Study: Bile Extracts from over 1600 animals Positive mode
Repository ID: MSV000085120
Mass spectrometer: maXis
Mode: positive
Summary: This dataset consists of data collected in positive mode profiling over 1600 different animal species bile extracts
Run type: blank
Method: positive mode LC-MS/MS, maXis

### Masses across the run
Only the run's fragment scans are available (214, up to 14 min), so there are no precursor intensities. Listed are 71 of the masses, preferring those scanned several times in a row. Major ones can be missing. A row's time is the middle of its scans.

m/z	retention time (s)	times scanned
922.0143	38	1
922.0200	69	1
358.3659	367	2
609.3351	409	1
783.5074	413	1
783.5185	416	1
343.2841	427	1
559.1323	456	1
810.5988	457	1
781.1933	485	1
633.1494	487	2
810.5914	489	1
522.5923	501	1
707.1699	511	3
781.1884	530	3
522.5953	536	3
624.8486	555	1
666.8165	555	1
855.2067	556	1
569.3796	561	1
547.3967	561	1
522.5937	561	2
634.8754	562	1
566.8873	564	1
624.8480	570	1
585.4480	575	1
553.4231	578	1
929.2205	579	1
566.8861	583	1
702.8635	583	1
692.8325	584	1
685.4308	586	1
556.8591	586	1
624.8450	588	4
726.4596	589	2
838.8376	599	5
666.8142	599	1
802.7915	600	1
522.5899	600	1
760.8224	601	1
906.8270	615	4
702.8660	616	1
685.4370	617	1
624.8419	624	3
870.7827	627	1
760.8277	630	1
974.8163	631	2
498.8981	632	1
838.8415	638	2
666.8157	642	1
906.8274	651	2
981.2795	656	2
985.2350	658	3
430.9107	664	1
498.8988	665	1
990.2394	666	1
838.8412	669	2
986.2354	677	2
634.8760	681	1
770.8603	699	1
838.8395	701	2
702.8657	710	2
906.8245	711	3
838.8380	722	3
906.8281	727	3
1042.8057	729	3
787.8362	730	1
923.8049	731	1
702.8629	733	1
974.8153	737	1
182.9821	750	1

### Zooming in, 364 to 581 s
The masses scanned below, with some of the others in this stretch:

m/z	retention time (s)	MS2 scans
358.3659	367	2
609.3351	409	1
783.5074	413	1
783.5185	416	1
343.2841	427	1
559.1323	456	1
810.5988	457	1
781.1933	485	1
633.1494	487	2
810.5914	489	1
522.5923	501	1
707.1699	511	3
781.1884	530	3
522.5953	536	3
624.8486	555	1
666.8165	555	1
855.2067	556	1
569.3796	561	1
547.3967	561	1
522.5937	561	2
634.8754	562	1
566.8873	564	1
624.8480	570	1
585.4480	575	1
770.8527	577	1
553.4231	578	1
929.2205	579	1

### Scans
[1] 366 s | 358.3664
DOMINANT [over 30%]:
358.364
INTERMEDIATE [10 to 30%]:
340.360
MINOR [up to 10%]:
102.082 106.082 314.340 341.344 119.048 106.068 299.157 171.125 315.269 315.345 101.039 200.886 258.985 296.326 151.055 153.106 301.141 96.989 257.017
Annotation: Best ion formula, uncertain: C22H48NO2+.

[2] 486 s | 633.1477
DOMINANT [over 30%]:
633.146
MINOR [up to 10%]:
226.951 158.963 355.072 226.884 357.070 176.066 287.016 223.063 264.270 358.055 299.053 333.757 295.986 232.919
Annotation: Reads as siloxane background ion. This scan alone may not settle the call. Estimated probability 0.93.

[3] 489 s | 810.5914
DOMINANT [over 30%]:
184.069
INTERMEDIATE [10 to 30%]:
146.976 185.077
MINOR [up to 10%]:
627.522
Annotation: Best ion formula, uncertain: C46H85NO8P+. This scan alone may not settle the call.

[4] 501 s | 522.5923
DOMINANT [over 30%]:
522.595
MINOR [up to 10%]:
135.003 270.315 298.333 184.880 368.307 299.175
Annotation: Best ion formula, uncertain: C36H76N+. This scan alone may not settle the call.

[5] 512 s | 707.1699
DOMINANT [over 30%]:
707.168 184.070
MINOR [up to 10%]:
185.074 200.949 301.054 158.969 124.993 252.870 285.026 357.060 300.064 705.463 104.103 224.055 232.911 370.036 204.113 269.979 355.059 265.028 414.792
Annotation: Reads as siloxane background ion. This scan alone may not settle the call. Estimated probability 0.93.

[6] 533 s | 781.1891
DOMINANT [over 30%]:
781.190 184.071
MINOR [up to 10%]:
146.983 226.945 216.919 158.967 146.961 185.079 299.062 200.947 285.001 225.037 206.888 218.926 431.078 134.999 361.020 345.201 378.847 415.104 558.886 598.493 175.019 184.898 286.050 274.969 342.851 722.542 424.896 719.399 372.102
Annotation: Reads as siloxane background ion. This scan alone may not settle the call. Estimated probability 0.93.

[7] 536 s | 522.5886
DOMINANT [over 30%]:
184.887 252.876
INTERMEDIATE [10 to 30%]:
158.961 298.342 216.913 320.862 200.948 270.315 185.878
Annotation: Reads as inorganic or metal-containing ion. Estimated probability 0.80.

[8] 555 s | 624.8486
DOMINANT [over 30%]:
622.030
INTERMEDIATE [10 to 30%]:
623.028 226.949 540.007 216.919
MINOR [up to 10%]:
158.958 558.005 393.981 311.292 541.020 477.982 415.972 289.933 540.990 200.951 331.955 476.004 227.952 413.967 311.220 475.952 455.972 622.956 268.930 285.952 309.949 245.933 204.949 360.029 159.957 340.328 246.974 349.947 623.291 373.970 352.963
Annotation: Reads as inorganic or metal-containing ion. This scan alone may not settle the call. Estimated probability 0.74.

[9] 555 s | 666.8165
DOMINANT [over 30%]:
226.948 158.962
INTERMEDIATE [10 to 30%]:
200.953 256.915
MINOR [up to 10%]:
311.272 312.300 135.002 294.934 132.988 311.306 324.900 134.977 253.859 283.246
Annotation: Reads as inorganic or metal-containing ion. Estimated probability 0.80.

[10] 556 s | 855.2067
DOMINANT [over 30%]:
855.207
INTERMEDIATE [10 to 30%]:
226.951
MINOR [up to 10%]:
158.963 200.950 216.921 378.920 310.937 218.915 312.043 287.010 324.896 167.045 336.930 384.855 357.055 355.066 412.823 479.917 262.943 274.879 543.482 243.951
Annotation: Best ion formula, uncertain: C42H40NaO18+. This scan alone may not settle the call.

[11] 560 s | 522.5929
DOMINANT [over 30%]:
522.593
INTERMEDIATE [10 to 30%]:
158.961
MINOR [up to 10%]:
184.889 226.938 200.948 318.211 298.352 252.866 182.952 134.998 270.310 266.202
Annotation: Best ion formula, uncertain: C36H76N+. This scan alone may not settle the call.

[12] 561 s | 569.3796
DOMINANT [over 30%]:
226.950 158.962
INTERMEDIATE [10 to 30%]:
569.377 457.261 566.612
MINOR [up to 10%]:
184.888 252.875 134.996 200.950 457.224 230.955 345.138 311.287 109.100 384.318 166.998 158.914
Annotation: Best ion formula, uncertain: C33H54NaO6+. Another ion of the same compound would help confirm this. Much of the strong signal is not assigned to this ion.

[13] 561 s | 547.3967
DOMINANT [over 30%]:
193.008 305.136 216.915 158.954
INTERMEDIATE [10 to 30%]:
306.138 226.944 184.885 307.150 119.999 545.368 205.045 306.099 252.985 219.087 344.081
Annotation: Likely formula C33H54O6 ([M+H]+, ion C33H55O6+). Much of the strong signal is not assigned to this ion.

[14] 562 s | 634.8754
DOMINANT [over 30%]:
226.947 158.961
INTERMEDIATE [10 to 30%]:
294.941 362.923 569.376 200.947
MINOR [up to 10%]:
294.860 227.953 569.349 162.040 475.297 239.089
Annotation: Reads as salt cluster ion. Estimated probability 0.80.

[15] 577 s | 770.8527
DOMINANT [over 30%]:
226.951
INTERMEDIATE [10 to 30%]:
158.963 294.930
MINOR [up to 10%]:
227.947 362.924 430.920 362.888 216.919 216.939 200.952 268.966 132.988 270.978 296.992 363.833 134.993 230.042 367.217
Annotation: Reads as salt cluster ion. Estimated probability 0.90.

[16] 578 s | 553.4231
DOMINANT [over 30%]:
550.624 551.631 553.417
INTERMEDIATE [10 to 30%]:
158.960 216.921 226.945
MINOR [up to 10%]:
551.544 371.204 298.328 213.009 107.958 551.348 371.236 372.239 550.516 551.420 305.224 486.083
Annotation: Best ion formula, uncertain: C34H58NaO4+. This scan alone may not settle the call. Much of the strong signal is not assigned to this ion.

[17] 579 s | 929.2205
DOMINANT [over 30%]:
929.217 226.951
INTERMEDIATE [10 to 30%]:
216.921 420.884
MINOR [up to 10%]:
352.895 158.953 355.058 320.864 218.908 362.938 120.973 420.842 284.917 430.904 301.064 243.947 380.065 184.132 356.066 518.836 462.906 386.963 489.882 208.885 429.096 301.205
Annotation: Reads as siloxane background ion. This scan alone may not settle the call. Estimated probability 0.93.

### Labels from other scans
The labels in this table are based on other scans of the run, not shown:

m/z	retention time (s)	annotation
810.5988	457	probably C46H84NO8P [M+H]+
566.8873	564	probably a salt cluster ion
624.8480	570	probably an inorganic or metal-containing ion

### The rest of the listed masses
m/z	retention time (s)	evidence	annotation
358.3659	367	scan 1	tentatively C22H48NO2+
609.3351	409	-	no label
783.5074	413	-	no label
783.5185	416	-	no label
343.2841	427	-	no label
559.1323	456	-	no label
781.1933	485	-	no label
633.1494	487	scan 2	probably a siloxane background ion
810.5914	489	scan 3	tentatively C46H85NO8P+
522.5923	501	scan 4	tentatively C36H76N+
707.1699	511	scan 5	probably a siloxane background ion
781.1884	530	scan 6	probably a siloxane background ion
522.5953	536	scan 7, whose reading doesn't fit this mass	no label
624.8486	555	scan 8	probably an inorganic or metal-containing ion
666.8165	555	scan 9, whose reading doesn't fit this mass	no label
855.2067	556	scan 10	tentatively C42H40NaO18+
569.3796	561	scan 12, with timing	probably [M+Na]+ of the molecule that gives 547.3967 (C33H54O6)
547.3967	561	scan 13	probably C33H54O6 [M+H]+ (the spectrum may be mixed)
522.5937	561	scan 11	tentatively C36H76N+
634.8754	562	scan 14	probably a salt cluster ion
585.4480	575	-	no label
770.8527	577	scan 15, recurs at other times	probably a salt cluster ion (perhaps background, or a peak's tail)
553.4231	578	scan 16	tentatively C34H58NaO4+ (the spectrum may be mixed)
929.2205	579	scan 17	probably a siloxane background ion

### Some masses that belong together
- At 561 s, 2 masses probably come from one molecule, C33H54O6: 547.3967 [M+H]+ and 569.3796 [M+Na]+.